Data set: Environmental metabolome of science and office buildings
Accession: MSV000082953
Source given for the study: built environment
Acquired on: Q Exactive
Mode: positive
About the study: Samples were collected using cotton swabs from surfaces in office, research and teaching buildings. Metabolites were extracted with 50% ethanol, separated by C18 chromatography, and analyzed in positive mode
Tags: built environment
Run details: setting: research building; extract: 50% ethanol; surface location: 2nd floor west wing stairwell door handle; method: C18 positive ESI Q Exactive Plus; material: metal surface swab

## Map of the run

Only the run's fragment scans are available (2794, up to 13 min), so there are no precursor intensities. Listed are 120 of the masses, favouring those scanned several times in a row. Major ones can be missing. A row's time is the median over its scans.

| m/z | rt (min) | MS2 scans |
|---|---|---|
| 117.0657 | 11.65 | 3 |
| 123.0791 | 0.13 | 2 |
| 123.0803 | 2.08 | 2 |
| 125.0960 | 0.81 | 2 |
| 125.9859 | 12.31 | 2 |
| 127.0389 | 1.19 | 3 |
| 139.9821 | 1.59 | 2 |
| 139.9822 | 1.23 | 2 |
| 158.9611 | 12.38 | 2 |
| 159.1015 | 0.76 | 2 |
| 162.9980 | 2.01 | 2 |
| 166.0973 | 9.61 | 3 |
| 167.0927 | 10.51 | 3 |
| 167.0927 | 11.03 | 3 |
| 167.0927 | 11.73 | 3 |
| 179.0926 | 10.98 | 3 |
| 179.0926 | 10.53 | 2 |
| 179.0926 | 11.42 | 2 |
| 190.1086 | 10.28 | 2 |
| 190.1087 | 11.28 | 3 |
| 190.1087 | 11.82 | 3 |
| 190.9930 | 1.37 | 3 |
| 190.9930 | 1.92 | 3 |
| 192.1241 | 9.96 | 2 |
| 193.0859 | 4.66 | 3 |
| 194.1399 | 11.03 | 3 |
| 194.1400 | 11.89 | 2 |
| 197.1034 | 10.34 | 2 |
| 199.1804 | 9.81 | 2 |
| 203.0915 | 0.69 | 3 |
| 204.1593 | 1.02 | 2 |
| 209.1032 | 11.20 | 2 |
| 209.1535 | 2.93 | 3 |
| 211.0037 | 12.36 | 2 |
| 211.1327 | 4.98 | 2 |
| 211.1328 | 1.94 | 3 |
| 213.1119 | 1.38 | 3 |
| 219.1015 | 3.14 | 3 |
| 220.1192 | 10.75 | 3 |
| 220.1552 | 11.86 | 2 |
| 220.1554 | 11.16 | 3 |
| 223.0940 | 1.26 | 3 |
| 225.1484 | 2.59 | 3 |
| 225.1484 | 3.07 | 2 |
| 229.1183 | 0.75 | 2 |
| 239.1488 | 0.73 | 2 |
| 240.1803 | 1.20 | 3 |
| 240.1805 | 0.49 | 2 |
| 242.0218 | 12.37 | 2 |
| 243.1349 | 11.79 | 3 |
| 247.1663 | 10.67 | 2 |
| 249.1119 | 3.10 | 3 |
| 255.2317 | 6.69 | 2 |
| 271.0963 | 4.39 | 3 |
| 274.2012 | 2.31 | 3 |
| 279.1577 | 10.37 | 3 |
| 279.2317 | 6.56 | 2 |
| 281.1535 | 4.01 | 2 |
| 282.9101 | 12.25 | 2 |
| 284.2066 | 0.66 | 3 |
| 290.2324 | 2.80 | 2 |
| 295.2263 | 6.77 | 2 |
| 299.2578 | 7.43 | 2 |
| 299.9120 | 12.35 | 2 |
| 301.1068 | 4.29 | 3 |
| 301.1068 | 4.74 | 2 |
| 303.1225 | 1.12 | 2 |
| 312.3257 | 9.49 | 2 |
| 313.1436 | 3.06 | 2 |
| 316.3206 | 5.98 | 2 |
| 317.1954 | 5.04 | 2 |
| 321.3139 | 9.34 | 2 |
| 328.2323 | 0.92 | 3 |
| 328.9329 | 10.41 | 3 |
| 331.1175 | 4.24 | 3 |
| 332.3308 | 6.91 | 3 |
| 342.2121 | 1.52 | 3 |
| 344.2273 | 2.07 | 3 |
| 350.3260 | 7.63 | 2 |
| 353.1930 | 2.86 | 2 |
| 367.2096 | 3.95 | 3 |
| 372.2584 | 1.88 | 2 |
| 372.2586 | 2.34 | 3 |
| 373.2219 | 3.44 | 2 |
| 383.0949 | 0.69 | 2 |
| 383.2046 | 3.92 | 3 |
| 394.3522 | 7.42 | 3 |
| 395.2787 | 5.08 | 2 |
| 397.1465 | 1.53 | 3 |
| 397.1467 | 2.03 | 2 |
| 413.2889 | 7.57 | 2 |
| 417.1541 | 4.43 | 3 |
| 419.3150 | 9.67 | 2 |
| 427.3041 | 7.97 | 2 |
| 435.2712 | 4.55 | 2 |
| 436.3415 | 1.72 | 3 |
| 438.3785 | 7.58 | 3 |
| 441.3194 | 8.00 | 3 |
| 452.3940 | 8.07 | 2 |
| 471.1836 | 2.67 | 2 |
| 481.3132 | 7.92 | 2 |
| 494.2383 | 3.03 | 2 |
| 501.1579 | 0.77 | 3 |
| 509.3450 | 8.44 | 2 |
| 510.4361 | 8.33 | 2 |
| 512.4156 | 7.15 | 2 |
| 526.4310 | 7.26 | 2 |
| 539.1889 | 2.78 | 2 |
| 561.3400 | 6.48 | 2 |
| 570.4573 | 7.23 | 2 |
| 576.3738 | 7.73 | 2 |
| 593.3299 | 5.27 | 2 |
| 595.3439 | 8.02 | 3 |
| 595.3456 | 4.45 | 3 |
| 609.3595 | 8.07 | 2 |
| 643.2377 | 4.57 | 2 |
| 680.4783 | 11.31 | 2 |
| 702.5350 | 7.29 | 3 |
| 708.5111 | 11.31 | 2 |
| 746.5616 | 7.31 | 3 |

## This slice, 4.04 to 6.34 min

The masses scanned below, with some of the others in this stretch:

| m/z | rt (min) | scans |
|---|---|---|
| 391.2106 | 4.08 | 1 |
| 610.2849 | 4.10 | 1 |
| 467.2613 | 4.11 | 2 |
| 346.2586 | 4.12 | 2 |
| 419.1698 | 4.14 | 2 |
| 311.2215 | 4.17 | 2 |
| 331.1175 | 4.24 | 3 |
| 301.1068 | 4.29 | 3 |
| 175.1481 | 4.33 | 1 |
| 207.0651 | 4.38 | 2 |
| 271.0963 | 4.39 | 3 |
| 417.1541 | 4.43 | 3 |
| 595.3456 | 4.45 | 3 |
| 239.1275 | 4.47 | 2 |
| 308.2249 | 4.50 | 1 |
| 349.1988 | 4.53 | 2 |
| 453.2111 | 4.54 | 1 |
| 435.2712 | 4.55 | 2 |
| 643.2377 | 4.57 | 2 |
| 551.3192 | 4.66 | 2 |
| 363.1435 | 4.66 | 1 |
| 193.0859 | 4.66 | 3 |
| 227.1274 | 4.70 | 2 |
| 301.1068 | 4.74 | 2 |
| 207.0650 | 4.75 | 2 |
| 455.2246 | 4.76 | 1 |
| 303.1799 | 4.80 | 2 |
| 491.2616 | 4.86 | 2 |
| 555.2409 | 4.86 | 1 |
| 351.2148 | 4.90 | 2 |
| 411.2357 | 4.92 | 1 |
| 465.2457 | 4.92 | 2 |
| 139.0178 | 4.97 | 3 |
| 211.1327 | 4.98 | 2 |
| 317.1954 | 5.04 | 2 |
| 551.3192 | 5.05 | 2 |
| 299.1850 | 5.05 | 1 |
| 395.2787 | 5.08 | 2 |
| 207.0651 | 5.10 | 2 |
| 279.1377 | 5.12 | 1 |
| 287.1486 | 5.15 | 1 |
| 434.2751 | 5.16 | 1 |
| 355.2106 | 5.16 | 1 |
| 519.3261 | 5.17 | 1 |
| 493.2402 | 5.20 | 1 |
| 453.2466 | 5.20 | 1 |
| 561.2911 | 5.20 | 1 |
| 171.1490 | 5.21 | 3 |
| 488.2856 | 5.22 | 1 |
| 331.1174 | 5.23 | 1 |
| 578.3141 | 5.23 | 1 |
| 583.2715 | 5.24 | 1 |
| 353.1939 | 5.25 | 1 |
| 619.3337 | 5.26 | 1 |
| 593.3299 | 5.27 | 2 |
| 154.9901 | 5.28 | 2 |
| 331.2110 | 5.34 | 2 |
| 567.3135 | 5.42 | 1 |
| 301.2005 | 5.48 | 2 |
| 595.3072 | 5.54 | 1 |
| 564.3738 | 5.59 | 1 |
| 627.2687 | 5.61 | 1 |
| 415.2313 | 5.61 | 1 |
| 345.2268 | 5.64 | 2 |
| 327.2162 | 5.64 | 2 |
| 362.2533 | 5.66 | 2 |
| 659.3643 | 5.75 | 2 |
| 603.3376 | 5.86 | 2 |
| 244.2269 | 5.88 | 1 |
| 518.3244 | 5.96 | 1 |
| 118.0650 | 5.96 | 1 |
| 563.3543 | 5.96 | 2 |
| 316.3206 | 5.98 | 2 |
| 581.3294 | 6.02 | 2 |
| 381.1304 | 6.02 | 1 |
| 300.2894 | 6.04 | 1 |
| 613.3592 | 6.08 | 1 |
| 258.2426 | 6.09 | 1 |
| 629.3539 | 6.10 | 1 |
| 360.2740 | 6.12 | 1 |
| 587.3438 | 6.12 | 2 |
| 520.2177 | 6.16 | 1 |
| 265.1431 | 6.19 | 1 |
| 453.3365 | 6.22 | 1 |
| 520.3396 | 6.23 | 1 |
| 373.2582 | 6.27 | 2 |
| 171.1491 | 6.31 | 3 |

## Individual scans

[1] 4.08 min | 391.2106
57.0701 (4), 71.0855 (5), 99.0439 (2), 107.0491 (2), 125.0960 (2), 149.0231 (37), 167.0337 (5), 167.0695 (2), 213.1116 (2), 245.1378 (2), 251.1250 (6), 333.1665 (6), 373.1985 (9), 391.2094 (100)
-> Best ion formula, uncertain: C20H32NaO6+. (p = 0.67).
Assigned peaks: 57.0701 C4H9+; 71.0855 C5H11+; 99.0439 C5H7O2+; 107.0491 C7H7O+; 125.0960 C8H13O+; 149.0231 C8H5O3+; 167.0337 C8H7O4+; 167.0695 C9H11O3+; 213.1116 C11H17O4+; 245.1378 C12H21O5+; 251.1250 C12H20NaO4+; 333.1665 C17H26NaO5+; 373.1985 C20H30NaO5+; 391.2094 C20H32NaO6+ precursor

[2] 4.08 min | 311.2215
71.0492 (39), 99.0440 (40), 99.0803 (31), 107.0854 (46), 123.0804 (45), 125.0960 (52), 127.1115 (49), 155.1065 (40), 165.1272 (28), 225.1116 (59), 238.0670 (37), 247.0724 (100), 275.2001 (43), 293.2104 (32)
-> Ion C18H31O4+, likely [M+H]+ of C18H30O4; structure open. (p = 0.75).
Assigned peaks: 71.0492 C4H7O+; 99.0440 C5H7O2+; 99.0803 C6H11O+; 107.0854 C8H11+; 123.0804 C8H11O+; 125.0960 C8H13O+; 127.1115 C8H15O+; 155.1065 C9H15O2+; 165.1272 C11H17O+; 225.1116 C12H17O4+; 275.2001 C18H27O2+; 293.2104 C18H29O3+

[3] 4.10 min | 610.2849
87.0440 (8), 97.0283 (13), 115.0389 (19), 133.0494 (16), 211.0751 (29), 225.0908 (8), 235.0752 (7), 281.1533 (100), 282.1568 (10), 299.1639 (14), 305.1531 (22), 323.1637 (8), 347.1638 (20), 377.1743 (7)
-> Tentatively Aceroside III, OCC1(O)COC(OCC2OC(OC3CCCCc4ccc(O)c(c4)Oc4ccc(cc4)CC3)C(O)C(O)C2O)C1O or a related isomer (C30H40O12, [M+NH4]+). (p = 0.52).
Chance of each structure for C30H40O12 [M+NH4]+: Aceroside III, OCC1(O)COC(OCC2OC(OC3CCCCc4ccc(O)c(c4)Oc4ccc(cc4)CC3)C(O)C(O)C2O)C1O: 0.34; OCC1(O)COC(OCC2OC(OC3CCCCc4ccc(O)c(c4)Oc4cccc(c4)CC3)C(O)C(O)C2O)C1O: 0.13; none of these: 0.53
Assigned peaks: 87.0440 C4H7O2+; 97.0283 C5H5O2+; 115.0389 C5H7O3+; 133.0494 C5H9O4+; 211.0751 C14H11O2+; 225.0908 C15H13O2+; 235.0752 C16H11O2+; 281.1533 C19H21O2+; 299.1639 C19H23O3+; 305.1531 C21H21O2+; 323.1637 C21H23O3+

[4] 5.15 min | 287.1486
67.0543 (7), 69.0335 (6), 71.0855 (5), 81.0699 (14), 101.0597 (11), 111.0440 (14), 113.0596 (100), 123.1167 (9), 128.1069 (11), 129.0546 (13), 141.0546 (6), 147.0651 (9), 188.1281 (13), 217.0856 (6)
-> Best ion formula, uncertain: C14H23O6+. (p = 0.63).
Chance of each structure for C14H22O6 [M+H]+: C=C(C)C(=O)OCCOCCOCCOC(=O)C(=C)C: 0.21; none of these: 0.79
Assigned peaks: 67.0543 C5H7+; 69.0335 C4H5O+; 71.0855 C5H11+; 81.0699 C6H9+; 101.0597 C5H9O2+; 111.0440 C6H7O2+; 113.0596 C6H9O2+; 123.1167 C9H15+; 129.0546 C6H9O3+; 141.0546 C7H9O3+; 147.0651 C6H11O4+; 217.0856 C13H13O3+

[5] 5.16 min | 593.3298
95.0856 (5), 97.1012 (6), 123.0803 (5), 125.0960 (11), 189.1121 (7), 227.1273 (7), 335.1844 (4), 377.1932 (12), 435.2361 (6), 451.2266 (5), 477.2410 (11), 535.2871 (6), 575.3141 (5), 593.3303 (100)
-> Best ion formula, uncertain: C30H50NaO10+. (p = 0.60).
Assigned peaks: 95.0856 C7H11+; 97.1012 C7H13+; 123.0803 C8H11O+; 125.0960 C8H13O+; 189.1121 C9H17O4+; 227.1273 C12H19O4+; 335.1844 C19H27O5+; 377.1932 C19H30NaO6+; 535.2871 C27H44NaO9+; 593.3303 C30H50NaO10+ precursor

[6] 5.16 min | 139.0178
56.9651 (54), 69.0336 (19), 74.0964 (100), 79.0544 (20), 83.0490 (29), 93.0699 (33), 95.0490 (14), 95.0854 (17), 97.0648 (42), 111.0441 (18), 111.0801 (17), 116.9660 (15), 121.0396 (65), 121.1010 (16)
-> No confident match or formula.

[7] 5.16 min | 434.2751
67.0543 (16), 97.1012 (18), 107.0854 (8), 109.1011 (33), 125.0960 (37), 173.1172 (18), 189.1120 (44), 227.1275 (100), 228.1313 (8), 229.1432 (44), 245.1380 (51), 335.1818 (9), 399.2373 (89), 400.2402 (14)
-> Ion C21H40NO8+, likely [M+NH4]+ of C21H36O8; structure open. (p = 0.98).
Assigned peaks: 67.0543 C5H7+; 97.1012 C7H13+; 107.0854 C8H11+; 109.1011 C8H13+; 125.0960 C8H13O+; 173.1172 C9H17O3+; 189.1120 C9H17O4+; 227.1275 C12H19O4+; 229.1432 C12H21O4+; 245.1380 C12H21O5+; 399.2373 C21H35O7+

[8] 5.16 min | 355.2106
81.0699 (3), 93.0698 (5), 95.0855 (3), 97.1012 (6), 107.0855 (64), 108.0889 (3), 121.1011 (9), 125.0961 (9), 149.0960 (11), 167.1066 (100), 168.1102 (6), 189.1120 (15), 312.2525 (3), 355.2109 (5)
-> Ion C19H31O6+, likely [M+H]+ of C19H30O6; structure open. (p = 0.89).
Assigned peaks: 93.0698 C7H9+; 97.1012 C7H13+; 107.0855 C8H11+; 121.1011 C9H13+; 125.0961 C8H13O+; 149.0960 C10H13O+; 167.1066 C10H15O2+; 189.1120 C9H17O4+; 355.2109 C19H31O6+ precursor

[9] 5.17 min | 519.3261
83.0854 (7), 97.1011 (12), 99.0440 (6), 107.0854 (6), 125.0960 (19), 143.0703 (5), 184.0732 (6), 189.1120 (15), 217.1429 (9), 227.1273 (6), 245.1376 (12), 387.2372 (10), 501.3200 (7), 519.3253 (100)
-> Fragments with one fitting formula: 143.0703 C7H11O3+, 125.0960 C8H13O+, 107.0854 C8H11+, 99.0440 C5H7O2+, 97.1011 C7H13+, 83.0854 C6H11+. Formula candidates: C25H47N2O9+, score 0.09.

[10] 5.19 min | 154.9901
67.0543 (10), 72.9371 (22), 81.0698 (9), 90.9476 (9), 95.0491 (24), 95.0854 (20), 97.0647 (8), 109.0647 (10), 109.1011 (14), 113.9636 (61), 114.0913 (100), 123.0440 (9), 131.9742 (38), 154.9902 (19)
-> Probably not a sample metabolite as such: iron adduct ion, FeC4H7N2O+. This scan alone may not settle the call. (p = 0.87)

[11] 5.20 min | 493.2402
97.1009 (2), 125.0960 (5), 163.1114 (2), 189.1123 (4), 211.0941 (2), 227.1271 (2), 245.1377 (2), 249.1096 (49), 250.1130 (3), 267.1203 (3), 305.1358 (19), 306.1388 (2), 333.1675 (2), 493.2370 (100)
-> Fragments with one fitting formula: 125.0960 C8H13O+. Formula candidates: C24H38NaO9+, score 0.32.

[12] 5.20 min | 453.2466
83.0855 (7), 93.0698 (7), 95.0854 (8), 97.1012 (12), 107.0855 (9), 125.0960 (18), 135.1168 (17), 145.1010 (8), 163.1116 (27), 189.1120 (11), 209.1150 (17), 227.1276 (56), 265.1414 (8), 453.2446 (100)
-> The ion at 227.1276 would be the monomer if this is a proton-bound dimer. Fragments with one fitting formula: 163.1116 C11H15O+, 145.1010 C11H13+, 135.1168 C10H15+, 125.0960 C8H13O+, 107.0855 C8H11+, 97.1012 C7H13+, 95.0854 C7H11+, 93.0698 C7H9+, 83.0855 C6H11+.

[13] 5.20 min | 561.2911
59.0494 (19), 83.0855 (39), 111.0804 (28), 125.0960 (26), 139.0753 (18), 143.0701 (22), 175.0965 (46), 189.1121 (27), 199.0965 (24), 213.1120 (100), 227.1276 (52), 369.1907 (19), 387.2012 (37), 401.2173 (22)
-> Best ion formula, uncertain: C27H45O12+.
Assigned peaks: 59.0494 C3H7O+; 83.0855 C6H11+; 111.0804 C7H11O+; 125.0960 C8H13O+; 139.0753 C8H11O2+; 143.0701 C7H11O3+; 175.0965 C8H15O4+; 189.1121 C9H17O4+; 199.0965 C10H15O4+; 213.1120 C11H17O4+; 227.1276 C12H19O4+; 369.1907 C19H29O7+; 387.2012 C19H31O8+; 401.2173 C20H33O8+

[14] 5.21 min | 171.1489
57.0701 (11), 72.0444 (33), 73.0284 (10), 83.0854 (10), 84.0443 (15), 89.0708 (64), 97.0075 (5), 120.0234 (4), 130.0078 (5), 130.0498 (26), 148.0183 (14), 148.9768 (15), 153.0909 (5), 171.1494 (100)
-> Ion C9H19N2O+, likely [M+H]+ of C9H18N2O; structure open. (p = 0.89).
Chance of each structure for C9H18N2O [M+H]+: 3-Cyclohexyl-1,1-dimethylurea, CN(C)C(=O)NC1CCCCC1: 0.14; none of these: 0.86
Assigned peaks: 57.0701 C4H9+; 72.0444 C3H6NO+; 83.0854 C6H11+; 84.0443 C4H6NO+; 89.0708 C3H9N2O+; 171.1494 C9H19N2O+ precursor

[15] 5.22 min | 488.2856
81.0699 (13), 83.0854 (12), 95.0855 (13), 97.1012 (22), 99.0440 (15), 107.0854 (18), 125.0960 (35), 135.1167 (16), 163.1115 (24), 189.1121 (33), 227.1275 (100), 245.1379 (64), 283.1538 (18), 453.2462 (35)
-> Best ion formula, uncertain: C24H42NO9+. Another ion of the same compound would help confirm this. (p = 0.57).
Assigned peaks: 81.0699 C6H9+; 83.0854 C6H11+; 95.0855 C7H11+; 97.1012 C7H13+; 99.0440 C5H7O2+; 107.0854 C8H11+; 125.0960 C8H13O+; 135.1167 C10H15+; 163.1115 C11H15O+; 189.1121 C9H17O4+; 227.1275 C12H19O4+; 245.1379 C12H21O5+; 283.1538 C15H23O5+

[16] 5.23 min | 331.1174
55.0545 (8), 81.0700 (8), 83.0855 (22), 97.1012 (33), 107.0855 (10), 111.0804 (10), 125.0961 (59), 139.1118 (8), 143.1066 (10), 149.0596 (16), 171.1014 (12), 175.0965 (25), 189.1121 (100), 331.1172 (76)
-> Ion C18H19O6+, likely [M+H]+ of C18H18O6; structure open.

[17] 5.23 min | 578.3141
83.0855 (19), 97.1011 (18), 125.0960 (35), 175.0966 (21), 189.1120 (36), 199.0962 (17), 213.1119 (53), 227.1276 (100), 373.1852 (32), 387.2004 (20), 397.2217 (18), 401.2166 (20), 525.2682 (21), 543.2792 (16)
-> Best ion formula, uncertain: C27H48NO12+.
Assigned peaks: 83.0855 C6H11+; 97.1011 C7H13+; 125.0960 C8H13O+; 175.0966 C8H15O4+; 189.1120 C9H17O4+; 199.0962 C10H15O4+; 213.1119 C11H17O4+; 227.1276 C12H19O4+; 373.1852 C18H29O8+; 387.2004 C19H31O8+; 397.2217 C21H33O7+; 401.2166 C20H33O8+; 525.2682 C27H41O10+; 543.2792 C27H43O11+

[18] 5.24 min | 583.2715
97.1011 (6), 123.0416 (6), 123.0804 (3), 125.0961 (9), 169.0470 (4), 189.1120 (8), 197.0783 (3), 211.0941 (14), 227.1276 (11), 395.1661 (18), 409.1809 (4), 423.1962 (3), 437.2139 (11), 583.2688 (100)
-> Best ion formula, uncertain: C27H44NaO12+.
Assigned peaks: 97.1011 C7H13+; 123.0416 C5H8NaO2+; 123.0804 C8H11O+; 125.0961 C8H13O+; 169.0470 C6H10NaO4+; 189.1120 C9H17O4+; 197.0783 C8H14NaO4+; 211.0941 C9H16NaO4+; 227.1276 C12H19O4+; 395.1661 C18H28NaO8+; 437.2139 C21H34NaO8+; 583.2688 C27H44NaO12+ precursor

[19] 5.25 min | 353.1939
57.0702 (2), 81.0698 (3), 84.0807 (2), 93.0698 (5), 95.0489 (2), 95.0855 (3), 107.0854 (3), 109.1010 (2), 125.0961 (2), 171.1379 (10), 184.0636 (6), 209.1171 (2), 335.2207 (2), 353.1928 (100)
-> Fragments with one fitting formula: 171.1379 C10H19O2+, 125.0961 C8H13O+, 109.1010 C8H13+, 107.0854 C8H11+, 95.0855 C7H11+, 95.0489 C6H7O+, 93.0698 C7H9+, 84.0807 C5H10N+, 81.0698 C6H9+, 57.0702 C4H9+. Often a marker: 84.0807 (lysine or pipecolate immonium); isomers are possible.

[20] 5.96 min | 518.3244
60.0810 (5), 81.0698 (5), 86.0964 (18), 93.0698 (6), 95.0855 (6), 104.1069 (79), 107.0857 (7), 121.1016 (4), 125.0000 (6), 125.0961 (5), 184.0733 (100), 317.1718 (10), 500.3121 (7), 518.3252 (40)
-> [M+H]+ of LPC 18:3, C26H48NO7P (rule-based lipid annotation).
Assigned peaks: 60.0810 C3H10N+; 81.0698 C6H9+; 86.0964 C5H12N+; 93.0698 C7H9+; 95.0855 C7H11+; 104.1069 C5H14NO+; 107.0857 C8H11+; 125.0000 C2H6O4P+; 125.0961 C8H13O+; 184.0733 C5H15NO4P+; 317.1718 C12H30O7P+; 500.3121 C26H47NO6P+; 518.3252 C26H49NO7P+ precursor

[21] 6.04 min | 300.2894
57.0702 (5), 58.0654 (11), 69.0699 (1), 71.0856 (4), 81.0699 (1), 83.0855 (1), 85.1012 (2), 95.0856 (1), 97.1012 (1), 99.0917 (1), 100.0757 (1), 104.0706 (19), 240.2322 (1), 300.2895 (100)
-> The ion is C18H38NO2+. (p = 1.00).
Chance of each structure: laurcetium, CCCCCCCCCCCC[N+](C)(C)CC(=O)OCC as [M]+: 0.06; carboxymethyl-dimethyl-tetradecylazanium, CCCCCCCCCCCCCC[N+](C)(C)CC(=O)O as [M+H]+: 0.04; none of these: 0.90
Assigned peaks: 57.0702 C4H9+; 58.0654 C3H8N+; 71.0856 C5H11+; 85.1012 C6H13+; 95.0856 C7H11+; 104.0706 C4H10NO2+; 300.2895 C18H38NO2+ precursor

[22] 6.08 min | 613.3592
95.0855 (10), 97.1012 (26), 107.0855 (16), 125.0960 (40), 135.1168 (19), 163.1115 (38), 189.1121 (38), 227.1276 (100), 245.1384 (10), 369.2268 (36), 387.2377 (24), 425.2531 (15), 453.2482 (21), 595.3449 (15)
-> Ion C32H53O11+, likely [M+H]+ of C32H52O11; structure open. (p = 0.92).
Assigned peaks: 95.0855 C7H11+; 97.1012 C7H13+; 107.0855 C8H11+; 125.0960 C8H13O+; 135.1168 C10H15+; 163.1115 C11H15O+; 189.1121 C9H17O4+; 227.1276 C12H19O4+; 245.1384 C12H21O5+; 369.2268 C20H33O6+; 387.2377 C20H35O7+; 425.2531 C23H37O7+; 453.2482 C24H37O8+

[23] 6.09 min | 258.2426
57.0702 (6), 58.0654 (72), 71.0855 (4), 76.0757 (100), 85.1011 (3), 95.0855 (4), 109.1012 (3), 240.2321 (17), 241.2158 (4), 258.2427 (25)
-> Ion C15H32NO2+, likely [M+H]+ of C15H31NO2; structure open. (p = 0.99). Likely class: Fatty Acyls.
Assigned peaks: 57.0702 C4H9+; 58.0654 C3H8N+; 71.0855 C5H11+; 76.0757 C3H10NO+; 240.2321 C15H30NO+; 258.2427 C15H32NO2+ precursor

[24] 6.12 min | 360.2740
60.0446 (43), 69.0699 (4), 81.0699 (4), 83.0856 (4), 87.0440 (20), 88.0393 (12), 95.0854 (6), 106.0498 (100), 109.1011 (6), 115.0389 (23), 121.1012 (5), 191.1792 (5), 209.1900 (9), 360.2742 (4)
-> Ion C19H38NO5+, likely [M+H]+ of C19H37NO5; structure open. (p = 0.96). Likely class: Carboxylic acids and derivatives.
Assigned peaks: 60.0446 C2H6NO+; 69.0699 C5H9+; 81.0699 C6H9+; 83.0856 C6H11+; 87.0440 C4H7O2+; 88.0393 C3H6NO2+; 95.0854 C7H11+; 106.0498 C3H8NO3+; 109.1011 C8H13+; 115.0389 C5H7O3+; 121.1012 C9H13+; 191.1792 C14H23+; 209.1900 C14H25O+; 360.2742 C19H38NO5+ precursor

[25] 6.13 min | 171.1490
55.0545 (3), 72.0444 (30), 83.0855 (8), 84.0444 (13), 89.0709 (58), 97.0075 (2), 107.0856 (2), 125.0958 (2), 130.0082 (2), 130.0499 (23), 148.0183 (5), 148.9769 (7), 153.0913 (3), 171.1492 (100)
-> Ion C9H19N2O+, likely [M+H]+ of C9H18N2O; structure open. (p = 0.92).
Chance of each structure for C9H18N2O [M+H]+: 3-Cyclohexyl-1,1-dimethylurea, CN(C)C(=O)NC1CCCCC1: 0.14; none of these: 0.86
Assigned peaks: 55.0545 C4H7+; 72.0444 C3H6NO+; 83.0855 C6H11+; 84.0444 C4H6NO+; 89.0709 C3H9N2O+; 107.0856 C8H11+; 171.1492 C9H19N2O+ precursor

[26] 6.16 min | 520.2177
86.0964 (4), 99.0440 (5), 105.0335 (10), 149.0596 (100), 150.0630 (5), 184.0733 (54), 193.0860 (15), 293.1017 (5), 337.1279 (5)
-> Ion C26H34NO10+; neutral C26H30O10, RDBE 12; structure open.
Assigned peaks: 99.0440 C5H7O2+; 105.0335 C7H5O+; 149.0596 C9H9O2+; 193.0860 C11H13O3+; 293.1017 C15H17O6+; 337.1279 C17H21O7+

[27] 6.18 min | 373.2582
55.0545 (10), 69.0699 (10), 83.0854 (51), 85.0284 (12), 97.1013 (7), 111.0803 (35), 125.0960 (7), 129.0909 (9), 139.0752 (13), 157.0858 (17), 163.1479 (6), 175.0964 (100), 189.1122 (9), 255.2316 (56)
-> Ion C20H37O6+, likely [M+H]+ of C20H36O6; structure open. (p = 0.97). Likely class: Fatty Acyls.
Chance of each structure for C20H36O6 [M+H]+: O=C(O)CCCCCCCCCCCOC(=O)CCCCCCC(=O)O (in silico): 0.09; CCCCCCCCCCC(OC(=O)CCCCCCC(=O)O)C(=O)O (in silico): 0.03; none of these: 0.88
Assigned peaks: 55.0545 C4H7+; 69.0699 C5H9+; 83.0854 C6H11+; 85.0284 C4H5O2+; 97.1013 C7H13+; 111.0803 C7H11O+; 125.0960 C8H13O+; 129.0909 C7H13O2+; 139.0752 C8H11O2+; 157.0858 C8H13O3+; 163.1479 C12H19+; 175.0964 C8H15O4+; 189.1122 C9H17O4+; 255.2316 C16H31O2+

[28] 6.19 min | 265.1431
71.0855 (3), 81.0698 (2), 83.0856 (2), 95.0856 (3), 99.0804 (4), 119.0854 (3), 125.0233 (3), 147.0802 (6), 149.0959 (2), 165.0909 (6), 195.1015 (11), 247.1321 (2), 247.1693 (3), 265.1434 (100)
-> The ion is C15H21O4+. (p = 0.98).
Assigned peaks: 71.0855 C5H11+; 81.0698 C6H9+; 83.0856 C6H11+; 95.0856 C7H11+; 99.0804 C6H11O+; 119.0854 C9H11+; 125.0233 C6H5O3+; 147.0802 C10H11O+; 149.0959 C10H13O+; 165.0909 C10H13O2+; 195.1015 C11H15O3+; 247.1321 C15H19O3+; 265.1434 C15H21O4+ precursor

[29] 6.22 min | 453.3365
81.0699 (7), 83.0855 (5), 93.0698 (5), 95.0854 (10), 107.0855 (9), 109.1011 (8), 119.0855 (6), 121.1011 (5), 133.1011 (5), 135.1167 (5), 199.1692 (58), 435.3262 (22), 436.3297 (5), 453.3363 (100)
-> The ion is C30H45O3+. (p = 0.98).
Assigned peaks: 81.0699 C6H9+; 83.0855 C6H11+; 93.0698 C7H9+; 95.0854 C7H11+; 107.0855 C8H11+; 109.1011 C8H13+; 119.0855 C9H11+; 121.1011 C9H13+; 133.1011 C10H13+; 135.1167 C10H15+; 199.1692 C12H23O2+; 435.3262 C30H43O2+; 453.3363 C30H45O3+ precursor

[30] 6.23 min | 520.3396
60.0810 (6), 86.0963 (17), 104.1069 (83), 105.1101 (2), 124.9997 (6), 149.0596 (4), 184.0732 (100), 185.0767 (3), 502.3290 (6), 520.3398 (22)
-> lysophosphatidylcholine; LPC 18:2; C26H50NO7P; [M+H]+.
Assigned peaks: 60.0810 C3H10N+; 86.0963 C5H12N+; 104.1069 C5H14NO+; 124.9997 C2H6O4P+; 184.0732 C5H15NO4P+; 502.3290 C26H49NO6P+; 520.3398 C26H51NO7P+ precursor

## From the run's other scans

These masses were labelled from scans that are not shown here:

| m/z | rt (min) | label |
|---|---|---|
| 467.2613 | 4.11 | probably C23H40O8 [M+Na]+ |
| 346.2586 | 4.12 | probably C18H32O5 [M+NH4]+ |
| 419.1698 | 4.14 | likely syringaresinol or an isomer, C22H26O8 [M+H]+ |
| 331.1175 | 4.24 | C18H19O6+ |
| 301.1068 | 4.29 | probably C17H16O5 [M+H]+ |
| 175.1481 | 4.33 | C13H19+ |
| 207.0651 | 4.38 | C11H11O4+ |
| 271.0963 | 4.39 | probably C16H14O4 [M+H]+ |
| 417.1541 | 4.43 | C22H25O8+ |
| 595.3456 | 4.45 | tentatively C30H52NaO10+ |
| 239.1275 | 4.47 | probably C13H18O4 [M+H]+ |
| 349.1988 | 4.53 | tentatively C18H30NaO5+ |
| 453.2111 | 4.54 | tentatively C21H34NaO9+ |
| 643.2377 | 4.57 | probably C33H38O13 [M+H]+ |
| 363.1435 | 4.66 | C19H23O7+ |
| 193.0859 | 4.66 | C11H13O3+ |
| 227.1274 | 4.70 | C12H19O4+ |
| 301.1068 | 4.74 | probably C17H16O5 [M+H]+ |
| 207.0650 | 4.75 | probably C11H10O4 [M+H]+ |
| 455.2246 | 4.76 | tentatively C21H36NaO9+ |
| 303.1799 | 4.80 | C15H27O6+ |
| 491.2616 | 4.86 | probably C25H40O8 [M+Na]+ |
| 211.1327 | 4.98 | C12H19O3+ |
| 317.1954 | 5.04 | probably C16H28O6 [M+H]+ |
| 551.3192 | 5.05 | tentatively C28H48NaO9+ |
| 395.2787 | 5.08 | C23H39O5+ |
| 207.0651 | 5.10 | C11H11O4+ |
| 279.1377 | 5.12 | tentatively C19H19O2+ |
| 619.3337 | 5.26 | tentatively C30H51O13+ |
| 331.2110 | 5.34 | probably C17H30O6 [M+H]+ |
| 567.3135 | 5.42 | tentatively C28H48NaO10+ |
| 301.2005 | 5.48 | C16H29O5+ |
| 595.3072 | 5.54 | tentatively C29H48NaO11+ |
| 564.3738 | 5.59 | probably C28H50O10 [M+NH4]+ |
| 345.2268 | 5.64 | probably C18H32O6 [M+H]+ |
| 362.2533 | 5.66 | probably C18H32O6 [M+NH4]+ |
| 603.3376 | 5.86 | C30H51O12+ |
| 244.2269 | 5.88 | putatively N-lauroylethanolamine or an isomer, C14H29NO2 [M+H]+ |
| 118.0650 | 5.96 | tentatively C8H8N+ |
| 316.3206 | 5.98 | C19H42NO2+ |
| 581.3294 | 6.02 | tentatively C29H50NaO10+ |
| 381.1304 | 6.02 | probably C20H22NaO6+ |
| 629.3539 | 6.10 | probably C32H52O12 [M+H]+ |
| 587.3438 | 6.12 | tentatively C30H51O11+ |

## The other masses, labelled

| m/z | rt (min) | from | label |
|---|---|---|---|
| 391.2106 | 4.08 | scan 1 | tentatively C20H32NaO6+ |
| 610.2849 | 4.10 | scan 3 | tentatively Aceroside III or an isomer, C30H40O12 [M+NH4]+ |
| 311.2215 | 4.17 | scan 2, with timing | probably [M+H-H2O]+ of the molecule that gives 346.2586 (C18H32O5) |
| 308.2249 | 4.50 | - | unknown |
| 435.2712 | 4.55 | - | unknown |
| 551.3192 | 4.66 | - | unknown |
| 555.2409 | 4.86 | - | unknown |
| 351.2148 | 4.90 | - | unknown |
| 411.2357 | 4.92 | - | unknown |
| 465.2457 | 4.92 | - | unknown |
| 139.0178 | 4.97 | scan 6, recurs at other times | unknown (perhaps background, or a peak's tail) |
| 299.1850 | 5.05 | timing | probably [M+H-H2O]+ of the molecule that gives 317.1954 (C16H28O6) |
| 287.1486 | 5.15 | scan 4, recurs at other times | tentatively C14H23O6+ (perhaps background, or a peak's tail) |
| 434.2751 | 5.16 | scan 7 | probably C21H36O8 [M+NH4]+ |
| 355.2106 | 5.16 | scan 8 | probably C19H30O6 [M+H]+ |
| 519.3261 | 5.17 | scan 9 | unknown |
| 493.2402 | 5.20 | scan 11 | unknown |
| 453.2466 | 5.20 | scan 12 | unknown |
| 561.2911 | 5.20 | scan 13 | tentatively C27H45O12+ |
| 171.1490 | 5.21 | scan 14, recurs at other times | probably C9H18N2O [M+H]+ (perhaps background, or a peak's tail) |
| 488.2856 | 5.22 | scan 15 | tentatively C24H42NO9+ |
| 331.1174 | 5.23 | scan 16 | probably C18H18O6 [M+H]+ |
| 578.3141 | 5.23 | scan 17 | tentatively C27H48NO12+ |
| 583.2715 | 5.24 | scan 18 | tentatively C27H44NaO12+ |
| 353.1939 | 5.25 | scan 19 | unknown |
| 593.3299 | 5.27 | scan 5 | tentatively C30H50NaO10+ |
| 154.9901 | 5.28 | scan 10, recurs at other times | probably an iron adduct ion (perhaps background, or a peak's tail) |
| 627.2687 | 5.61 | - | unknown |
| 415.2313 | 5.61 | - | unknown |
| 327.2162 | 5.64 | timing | probably [M+H-H2O]+ of the molecule that gives 345.2268 (C18H32O6) |
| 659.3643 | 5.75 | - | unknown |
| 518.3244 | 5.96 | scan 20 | LPC 18:3, C26H48NO7P [M+H]+ |
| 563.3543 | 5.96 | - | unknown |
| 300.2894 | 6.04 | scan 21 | C18H38NO2+ |
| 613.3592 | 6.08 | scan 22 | probably C32H52O11 [M+H]+ |
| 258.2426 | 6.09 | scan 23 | probably C15H31NO2 [M+H]+ |
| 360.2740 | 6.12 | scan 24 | probably C19H37NO5 [M+H]+ |
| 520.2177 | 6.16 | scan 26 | C26H34NO10+ |
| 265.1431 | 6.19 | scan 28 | C15H21O4+ |
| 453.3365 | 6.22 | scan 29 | C30H45O3+ |
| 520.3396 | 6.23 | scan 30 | LPC 18:2, C26H50NO7P [M+H]+ |
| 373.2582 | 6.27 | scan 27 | probably C20H36O6 [M+H]+ |
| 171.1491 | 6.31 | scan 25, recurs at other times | probably C9H18N2O [M+H]+ (perhaps background, or a peak's tail) |

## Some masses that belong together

- At 4.12 min, 2 masses probably come from one molecule, C18H32O5: 346.2586 [M+NH4]+ and 311.2215 [M+H-H2O]+.
- At 5.04 min, 2 masses probably come from one molecule, C16H28O6: 317.1954 [M+H]+ and 299.1850 [M+H-H2O]+.
- At 5.64 min, 2 masses probably come from one molecule, C18H32O6: 345.2268 [M+H]+ and 327.2162 [M+H-H2O]+.